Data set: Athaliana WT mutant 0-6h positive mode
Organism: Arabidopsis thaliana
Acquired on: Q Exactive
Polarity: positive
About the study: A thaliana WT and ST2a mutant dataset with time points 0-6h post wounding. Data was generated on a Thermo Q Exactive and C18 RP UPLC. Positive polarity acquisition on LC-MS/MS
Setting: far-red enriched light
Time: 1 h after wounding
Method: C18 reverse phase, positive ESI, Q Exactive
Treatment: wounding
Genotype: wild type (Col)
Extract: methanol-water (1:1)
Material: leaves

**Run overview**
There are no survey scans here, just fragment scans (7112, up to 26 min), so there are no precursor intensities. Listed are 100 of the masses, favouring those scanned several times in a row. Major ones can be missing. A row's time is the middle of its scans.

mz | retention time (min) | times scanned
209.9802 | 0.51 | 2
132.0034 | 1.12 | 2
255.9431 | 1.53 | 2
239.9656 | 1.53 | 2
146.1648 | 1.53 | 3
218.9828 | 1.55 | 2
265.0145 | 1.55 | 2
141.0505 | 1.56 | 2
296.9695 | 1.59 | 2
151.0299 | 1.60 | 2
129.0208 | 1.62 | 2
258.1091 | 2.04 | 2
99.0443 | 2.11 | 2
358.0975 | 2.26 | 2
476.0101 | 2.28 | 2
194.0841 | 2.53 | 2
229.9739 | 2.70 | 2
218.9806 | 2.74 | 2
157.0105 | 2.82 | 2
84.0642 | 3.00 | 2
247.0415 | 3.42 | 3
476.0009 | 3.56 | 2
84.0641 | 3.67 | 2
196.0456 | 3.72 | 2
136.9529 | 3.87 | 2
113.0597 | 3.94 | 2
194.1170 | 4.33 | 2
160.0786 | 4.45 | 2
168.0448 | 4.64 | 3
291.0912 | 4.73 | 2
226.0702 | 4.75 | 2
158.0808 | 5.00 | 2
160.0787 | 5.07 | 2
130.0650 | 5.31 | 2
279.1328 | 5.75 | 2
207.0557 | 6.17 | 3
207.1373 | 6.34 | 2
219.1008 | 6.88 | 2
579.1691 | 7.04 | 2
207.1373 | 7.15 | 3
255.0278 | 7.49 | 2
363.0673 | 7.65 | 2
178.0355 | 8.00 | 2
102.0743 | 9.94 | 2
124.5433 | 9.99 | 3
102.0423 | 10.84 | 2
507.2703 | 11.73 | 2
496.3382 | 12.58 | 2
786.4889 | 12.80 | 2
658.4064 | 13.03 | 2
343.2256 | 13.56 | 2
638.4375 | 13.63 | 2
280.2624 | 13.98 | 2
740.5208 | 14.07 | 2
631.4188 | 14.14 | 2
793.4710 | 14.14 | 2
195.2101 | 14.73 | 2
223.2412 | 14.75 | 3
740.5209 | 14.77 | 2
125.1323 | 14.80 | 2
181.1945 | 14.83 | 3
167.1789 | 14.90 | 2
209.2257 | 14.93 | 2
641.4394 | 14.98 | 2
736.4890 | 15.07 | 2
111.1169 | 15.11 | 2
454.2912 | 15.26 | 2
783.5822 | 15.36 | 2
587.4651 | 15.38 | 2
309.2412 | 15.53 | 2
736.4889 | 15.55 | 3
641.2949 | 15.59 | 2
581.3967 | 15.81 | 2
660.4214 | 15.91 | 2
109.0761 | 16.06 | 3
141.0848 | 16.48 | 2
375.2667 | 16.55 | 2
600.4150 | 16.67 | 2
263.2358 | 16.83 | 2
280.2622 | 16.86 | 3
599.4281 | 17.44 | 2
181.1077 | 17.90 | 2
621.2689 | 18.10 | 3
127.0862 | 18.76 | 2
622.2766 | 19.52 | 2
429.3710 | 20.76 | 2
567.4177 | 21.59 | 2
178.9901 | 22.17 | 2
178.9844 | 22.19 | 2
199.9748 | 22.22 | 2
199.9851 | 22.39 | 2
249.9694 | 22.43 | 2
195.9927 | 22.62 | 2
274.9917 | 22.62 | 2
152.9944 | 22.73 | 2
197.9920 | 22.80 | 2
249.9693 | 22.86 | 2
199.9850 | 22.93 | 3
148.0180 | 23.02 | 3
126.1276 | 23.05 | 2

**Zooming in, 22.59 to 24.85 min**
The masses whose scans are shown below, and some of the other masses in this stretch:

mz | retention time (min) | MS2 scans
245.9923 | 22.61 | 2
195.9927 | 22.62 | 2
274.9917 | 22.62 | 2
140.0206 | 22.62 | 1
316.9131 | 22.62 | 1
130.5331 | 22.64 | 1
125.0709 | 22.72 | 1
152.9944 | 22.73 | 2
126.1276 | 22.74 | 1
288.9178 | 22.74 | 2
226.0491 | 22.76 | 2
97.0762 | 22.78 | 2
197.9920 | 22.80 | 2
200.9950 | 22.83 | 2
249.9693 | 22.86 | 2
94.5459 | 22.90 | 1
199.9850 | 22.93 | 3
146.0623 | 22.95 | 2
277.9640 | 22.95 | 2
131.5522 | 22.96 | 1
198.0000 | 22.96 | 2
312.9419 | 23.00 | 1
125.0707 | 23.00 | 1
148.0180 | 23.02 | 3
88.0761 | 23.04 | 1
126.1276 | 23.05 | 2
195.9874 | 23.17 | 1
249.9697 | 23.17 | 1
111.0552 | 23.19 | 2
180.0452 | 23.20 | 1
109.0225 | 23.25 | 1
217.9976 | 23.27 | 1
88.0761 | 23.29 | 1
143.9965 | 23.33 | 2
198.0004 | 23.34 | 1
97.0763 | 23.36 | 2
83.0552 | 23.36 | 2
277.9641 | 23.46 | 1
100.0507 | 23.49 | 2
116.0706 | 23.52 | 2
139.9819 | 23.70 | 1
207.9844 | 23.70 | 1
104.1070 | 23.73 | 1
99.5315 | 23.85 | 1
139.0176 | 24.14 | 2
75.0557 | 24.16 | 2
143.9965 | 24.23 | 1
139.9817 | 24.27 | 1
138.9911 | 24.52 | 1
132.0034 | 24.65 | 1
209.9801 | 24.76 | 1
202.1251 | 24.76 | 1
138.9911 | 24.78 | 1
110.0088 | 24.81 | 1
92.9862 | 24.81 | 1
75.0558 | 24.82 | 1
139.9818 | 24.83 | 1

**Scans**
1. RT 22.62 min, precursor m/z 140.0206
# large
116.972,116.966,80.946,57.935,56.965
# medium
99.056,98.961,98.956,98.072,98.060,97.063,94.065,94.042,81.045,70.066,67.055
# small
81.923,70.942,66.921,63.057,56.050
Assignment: Likely inorganic or metal-containing ion. Confidence 0.80.

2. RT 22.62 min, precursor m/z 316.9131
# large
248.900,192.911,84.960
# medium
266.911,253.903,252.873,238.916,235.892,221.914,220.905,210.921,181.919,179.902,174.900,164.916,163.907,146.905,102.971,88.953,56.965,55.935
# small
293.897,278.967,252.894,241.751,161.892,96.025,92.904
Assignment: Likely inorganic or metal-containing ion. Confidence 0.80.

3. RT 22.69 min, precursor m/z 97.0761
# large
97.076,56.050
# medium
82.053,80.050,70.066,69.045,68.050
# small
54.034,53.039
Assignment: Composition C5H9N2+; not identified further. Confidence 1.00.
Peak formulas, by exact mass:
m/z 97.076 C5H9N2+ precursor
m/z 80.050 C5H6N+ (loss of NH3)
m/z 70.066 C4H8N+ (loss of HCN)
m/z 69.045 C3H5N2+ (loss of C2H4)
m/z 68.050 C4H6N+ (loss of CH3N)
m/z 56.050 C3H6N+ (loss of C2H3N)
m/z 53.039 C4H5+ (loss of CH4N2)

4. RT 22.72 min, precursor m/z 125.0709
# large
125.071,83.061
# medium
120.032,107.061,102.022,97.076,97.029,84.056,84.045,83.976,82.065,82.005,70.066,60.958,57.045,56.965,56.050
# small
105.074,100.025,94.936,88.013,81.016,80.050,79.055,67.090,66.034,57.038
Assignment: Composition C6H9N2O+; not identified further. Confidence 0.94.
Peak formulas, by exact mass:
m/z 125.071 C6H9N2O+ precursor
m/z 107.061 C6H7N2+ (loss of H2O)
m/z 97.076 C5H9N2+ (loss of CO)
m/z 84.045 C4H6NO+ (loss of C2H3N)
m/z 83.061 C4H7N2+ (loss of C2H2O)
m/z 82.065 C5H8N+ (loss of HNCO)
m/z 80.050 C5H6N+ (loss of CH3NO)
m/z 70.066 C4H8N+ (loss of C2HNO)
m/z 66.034 C4H4N+ (loss of C2H5NO)
m/z 57.045 C2H5N2+ (loss of C4H4O)
m/z 56.050 C3H6N+ (loss of C3H3NO)

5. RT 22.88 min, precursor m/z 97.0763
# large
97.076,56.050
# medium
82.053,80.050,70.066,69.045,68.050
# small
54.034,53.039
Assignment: Composition C5H9N2+; not identified further. Confidence 1.00.
Peak formulas, by exact mass:
m/z 97.076 C5H9N2+ precursor
m/z 80.050 C5H6N+ (loss of NH3)
m/z 70.066 C4H8N+ (loss of HCN)
m/z 69.045 C3H5N2+ (loss of C2H4)
m/z 68.050 C4H6N+ (loss of CH3N)
m/z 56.050 C3H6N+ (loss of C2H3N)
m/z 54.034 C3H4N+ (loss of C2H5N)
m/z 53.039 C4H5+ (loss of CH4N2)

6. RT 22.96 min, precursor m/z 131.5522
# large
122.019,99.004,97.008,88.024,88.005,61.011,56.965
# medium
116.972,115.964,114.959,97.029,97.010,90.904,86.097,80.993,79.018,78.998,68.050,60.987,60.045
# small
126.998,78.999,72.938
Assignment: No formula scored well. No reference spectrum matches.

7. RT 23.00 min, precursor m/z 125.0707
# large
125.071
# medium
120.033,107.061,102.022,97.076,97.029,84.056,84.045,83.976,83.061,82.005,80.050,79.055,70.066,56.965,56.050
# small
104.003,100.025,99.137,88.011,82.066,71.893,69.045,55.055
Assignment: Composition C6H9N2O+; not identified further. Confidence 0.94.
Peak formulas, by exact mass:
m/z 125.071 C6H9N2O+ precursor
m/z 107.061 C6H7N2+ (loss of H2O)
m/z 97.076 C5H9N2+ (loss of CO)
m/z 84.045 C4H6NO+ (loss of C2H3N)
m/z 83.061 C4H7N2+ (loss of C2H2O)
m/z 82.066 C5H8N+ (loss of HNCO)
m/z 80.050 C5H6N+ (loss of CH3NO)
m/z 70.066 C4H8N+ (loss of C2HNO)
m/z 69.045 C3H5N2+ (loss of C3H4O)
m/z 56.050 C3H6N+ (loss of C3H3NO)
m/z 55.055 C4H7+ (loss of C2H2N2O)

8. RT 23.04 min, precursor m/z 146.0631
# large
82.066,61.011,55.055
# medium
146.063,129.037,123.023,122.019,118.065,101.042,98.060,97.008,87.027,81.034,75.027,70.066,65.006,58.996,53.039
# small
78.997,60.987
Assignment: Composition C6H12NOS+; not identified further. Confidence 1.00. Likely class: Sulfoxides.
Peak formulas, by exact mass:
m/z 146.063 C6H12NOS+ precursor
m/z 129.037 C6H9OS+ (loss of NH3)
m/z 101.042 C5H9S+ (loss of CH3NO)
m/z 98.060 C5H8NO+ (loss of CH4S)
m/z 87.027 C4H7S+ (loss of C2H5NO)
m/z 82.066 C5H8N+ (loss of CH4OS)
m/z 81.034 C5H5O+
m/z 75.027 C3H7S+ (loss of C3H5NO)
m/z 70.066 C4H8N+ (loss of C2H4OS)
m/z 65.006 CH5OS+ (loss of C5H7N)
m/z 61.011 C2H5S+ (loss of C4H7NO)
m/z 58.996 C2H3S+ (loss of C4H9NO)
m/z 55.055 C4H7+ (loss of C2H5NOS)
m/z 53.039 C4H5+ (loss of C2H7NOS)

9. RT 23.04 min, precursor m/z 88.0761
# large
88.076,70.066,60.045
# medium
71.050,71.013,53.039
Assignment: C4H10NO+; most likely C4H9NO as [M+H]+. No structure assigned. Confidence 0.91.
Peak formulas, by exact mass:
m/z 88.076 C4H10NO+ precursor
m/z 71.050 C4H7O+ (loss of NH3)
m/z 70.066 C4H8N+ (loss of H2O)
m/z 60.045 C2H6NO+ (loss of C2H4)
m/z 53.039 C4H5+ (loss of H2O + NH3)
Chance of each structure for C4H9NO [M+H]+:
N-ethylacetamide, CCNC(C)=O: 0.26
3-methylazetidin-2-ol, CC1CNC1O: 0.06
1-methylazetidin-2-ol, CN1CCC1O: 0.06
2-methylazetidin-2-ol, CC1(O)CCN1: 0.04
other: 0.58

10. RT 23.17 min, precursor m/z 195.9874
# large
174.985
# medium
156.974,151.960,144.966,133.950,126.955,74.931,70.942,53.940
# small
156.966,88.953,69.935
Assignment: Likely inorganic or metal-containing ion. Confidence 0.80.

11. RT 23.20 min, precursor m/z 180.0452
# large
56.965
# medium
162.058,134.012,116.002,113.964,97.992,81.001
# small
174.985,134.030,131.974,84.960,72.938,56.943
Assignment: Likely calcium adduct ion: CaC8H12O2+. Confidence 0.54.

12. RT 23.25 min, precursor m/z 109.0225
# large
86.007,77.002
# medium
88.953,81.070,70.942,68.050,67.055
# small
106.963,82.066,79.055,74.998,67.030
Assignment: No formula scored well. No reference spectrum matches.

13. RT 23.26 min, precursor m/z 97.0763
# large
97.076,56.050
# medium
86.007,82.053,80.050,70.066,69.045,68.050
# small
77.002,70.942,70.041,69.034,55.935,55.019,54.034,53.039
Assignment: Composition C5H9N2+; not identified further. Confidence 1.00.
Peak formulas, by exact mass:
m/z 97.076 C5H9N2+ precursor
m/z 80.050 C5H6N+ (loss of NH3)
m/z 70.066 C4H8N+ (loss of HCN)
m/z 69.045 C3H5N2+ (loss of C2H4)
m/z 68.050 C4H6N+ (loss of CH3N)
m/z 56.050 C3H6N+ (loss of C2H3N)
m/z 54.034 C3H4N+ (loss of C2H5N)
m/z 53.039 C4H5+ (loss of CH4N2)

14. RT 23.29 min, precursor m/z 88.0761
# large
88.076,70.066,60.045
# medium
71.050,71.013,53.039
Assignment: C4H10NO+; most likely C4H9NO as [M+H]+. No structure assigned. Confidence 0.91.
Peak formulas, by exact mass:
m/z 88.076 C4H10NO+ precursor
m/z 71.050 C4H7O+ (loss of NH3)
m/z 70.066 C4H8N+ (loss of H2O)
m/z 60.045 C2H6NO+ (loss of C2H4)
m/z 53.039 C4H5+ (loss of H2O + NH3)
Chance of each structure for C4H9NO [M+H]+:
N-ethylacetamide, CCNC(C)=O: 0.26
3-methylazetidin-2-ol, CC1CNC1O: 0.06
1-methylazetidin-2-ol, CN1CCC1O: 0.06
2-methylazetidin-2-ol, CC1(O)CCN1: 0.04
other: 0.58

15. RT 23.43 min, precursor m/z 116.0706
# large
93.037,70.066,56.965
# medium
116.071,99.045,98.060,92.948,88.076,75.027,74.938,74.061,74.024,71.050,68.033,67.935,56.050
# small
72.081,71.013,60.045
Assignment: C5H10NO2+; most likely C5H9NO2 as [M+H]+. No structure assigned. Confidence 0.95.
Peak formulas, by exact mass:
m/z 116.071 C5H10NO2+ precursor
m/z 99.045 C5H7O2+ (loss of NH3)
m/z 98.060 C5H8NO+ (loss of H2O)
m/z 88.076 C4H10NO+ (loss of CO)
m/z 74.061 C3H8NO+ (loss of C2H2O)
m/z 74.024 C2H4NO2+ (loss of C3H6)
m/z 72.081 C4H10N+ (loss of CO2)
m/z 71.050 C4H7O+ (loss of CH3NO)
m/z 70.066 C4H8N+ (loss of CH2O2)
m/z 60.045 C2H6NO+ (loss of C3H4O)
m/z 56.050 C3H6N+ (loss of C2H4O2)
Chance of each structure for C5H9NO2 [M+H]+:
Allylglycine, C=CCC(N)C(=O)O: 0.08
Proline, O=C(O)C1CCCN1: 0.08
3-amino-5-methyloxolan-2-one, CC1CC(N)C(=O)O1: 0.04
other: 0.80

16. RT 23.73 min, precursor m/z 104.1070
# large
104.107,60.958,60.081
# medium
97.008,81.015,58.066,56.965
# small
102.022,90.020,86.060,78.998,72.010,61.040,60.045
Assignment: Composition C5H14NO+; not identified further.

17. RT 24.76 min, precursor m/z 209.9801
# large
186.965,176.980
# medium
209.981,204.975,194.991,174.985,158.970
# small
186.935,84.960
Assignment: Likely inorganic or metal-containing ion. Confidence 0.80.

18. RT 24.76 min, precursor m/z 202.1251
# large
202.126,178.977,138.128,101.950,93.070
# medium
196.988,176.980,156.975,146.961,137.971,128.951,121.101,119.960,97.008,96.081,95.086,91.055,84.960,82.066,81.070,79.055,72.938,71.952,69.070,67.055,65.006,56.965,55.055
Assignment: Likely 9-methanesulfinylnonanenitrile, C[S+]([O-])CCCCCCCCC#N or a close isomer (C10H19NOS, [M+H]+). Confidence 0.79.
Peak formulas, by exact mass:
m/z 202.126 C10H20NOS+ precursor
m/z 138.128 C9H16N+ (loss of CH4OS)
m/z 121.101 C9H13+
m/z 96.081 C6H10N+
m/z 95.086 C7H11+
m/z 93.070 C7H9+
m/z 91.055 C7H7+
m/z 82.066 C5H8N+
m/z 81.070 C6H9+
m/z 79.055 C6H7+
m/z 69.070 C5H9+
m/z 67.055 C5H7+
m/z 65.006 CH5OS+
m/z 55.055 C4H7+
Chance of each structure for C10H19NOS [M+H]+:
9-methanesulfinylnonanenitrile, C[S+]([O-])CCCCCCCCC#N: 0.35
other: 0.65

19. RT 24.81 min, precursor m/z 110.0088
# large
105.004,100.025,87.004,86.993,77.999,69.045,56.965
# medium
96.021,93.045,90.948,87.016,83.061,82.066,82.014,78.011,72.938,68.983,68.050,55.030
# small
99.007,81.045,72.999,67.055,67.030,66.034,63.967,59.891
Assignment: Likely magnesium adduct ion: MgC3H4NO2+. Confidence 0.83.

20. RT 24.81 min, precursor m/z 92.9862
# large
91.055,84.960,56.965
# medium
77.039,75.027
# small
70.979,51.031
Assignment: Likely inorganic or metal-containing ion. Confidence 0.80.

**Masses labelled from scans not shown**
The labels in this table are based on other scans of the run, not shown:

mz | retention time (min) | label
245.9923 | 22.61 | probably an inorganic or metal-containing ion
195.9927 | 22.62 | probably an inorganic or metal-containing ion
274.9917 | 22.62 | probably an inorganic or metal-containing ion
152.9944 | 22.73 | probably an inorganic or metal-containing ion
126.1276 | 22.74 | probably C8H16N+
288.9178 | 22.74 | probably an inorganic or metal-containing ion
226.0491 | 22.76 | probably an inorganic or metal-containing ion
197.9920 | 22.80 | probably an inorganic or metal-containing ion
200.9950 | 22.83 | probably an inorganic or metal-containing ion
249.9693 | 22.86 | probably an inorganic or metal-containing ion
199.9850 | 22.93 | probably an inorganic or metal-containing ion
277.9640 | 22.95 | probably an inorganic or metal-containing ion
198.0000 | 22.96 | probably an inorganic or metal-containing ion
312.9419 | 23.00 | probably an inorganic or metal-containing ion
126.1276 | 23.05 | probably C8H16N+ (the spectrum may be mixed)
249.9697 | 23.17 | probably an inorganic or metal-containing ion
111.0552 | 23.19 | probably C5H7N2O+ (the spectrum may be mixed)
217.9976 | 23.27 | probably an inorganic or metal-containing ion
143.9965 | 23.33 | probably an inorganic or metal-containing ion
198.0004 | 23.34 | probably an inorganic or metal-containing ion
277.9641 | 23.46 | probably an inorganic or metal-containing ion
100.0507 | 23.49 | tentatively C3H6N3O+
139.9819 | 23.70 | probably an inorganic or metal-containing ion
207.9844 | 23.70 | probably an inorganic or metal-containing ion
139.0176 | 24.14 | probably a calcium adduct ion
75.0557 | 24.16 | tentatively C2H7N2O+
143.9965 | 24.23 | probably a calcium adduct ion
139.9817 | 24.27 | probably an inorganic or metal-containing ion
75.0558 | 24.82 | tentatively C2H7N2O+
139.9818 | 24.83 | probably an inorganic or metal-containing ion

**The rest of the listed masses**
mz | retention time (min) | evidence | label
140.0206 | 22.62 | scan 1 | probably an inorganic or metal-containing ion
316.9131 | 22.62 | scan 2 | probably an inorganic or metal-containing ion
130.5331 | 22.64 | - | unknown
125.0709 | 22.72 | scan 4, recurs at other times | C6H9N2O+ (perhaps background, or a peak's tail)
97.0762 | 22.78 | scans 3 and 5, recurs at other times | C5H9N2+ (perhaps background, or a peak's tail)
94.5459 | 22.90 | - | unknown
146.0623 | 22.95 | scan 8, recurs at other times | C6H12NOS+ (perhaps background, or a peak's tail)
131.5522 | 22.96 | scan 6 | unknown
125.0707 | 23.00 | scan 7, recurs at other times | C6H9N2O+ (perhaps background, or a peak's tail)
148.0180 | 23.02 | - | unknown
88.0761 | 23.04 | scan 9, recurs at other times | probably C4H9NO [M+H]+ (perhaps background, or a peak's tail)
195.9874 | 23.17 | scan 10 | probably an inorganic or metal-containing ion
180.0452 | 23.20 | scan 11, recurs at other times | probably a calcium adduct ion (perhaps background, or a peak's tail)
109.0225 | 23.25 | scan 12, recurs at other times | unknown (perhaps background, or a peak's tail)
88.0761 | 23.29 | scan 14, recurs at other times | probably C4H9NO [M+H]+ (perhaps background, or a peak's tail)
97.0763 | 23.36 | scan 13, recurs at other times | C5H9N2+ (perhaps background, or a peak's tail)
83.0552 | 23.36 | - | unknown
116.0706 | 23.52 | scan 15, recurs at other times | probably C5H9NO2 [M+H]+ (perhaps background, or a peak's tail)
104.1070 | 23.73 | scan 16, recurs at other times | probably C5H14NO+ (perhaps background, or a peak's tail)
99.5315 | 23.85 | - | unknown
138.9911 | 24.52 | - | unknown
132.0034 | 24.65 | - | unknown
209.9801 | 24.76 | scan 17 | probably an inorganic or metal-containing ion
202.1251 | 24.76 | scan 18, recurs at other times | likely 9-methanesulfinylnonanenitrile or an isomer, C10H19NOS [M+H]+ (perhaps background, or a peak's tail)
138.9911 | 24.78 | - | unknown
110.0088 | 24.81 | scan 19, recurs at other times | probably a magnesium adduct ion (perhaps background, or a peak's tail)
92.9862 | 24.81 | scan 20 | probably an inorganic or metal-containing ion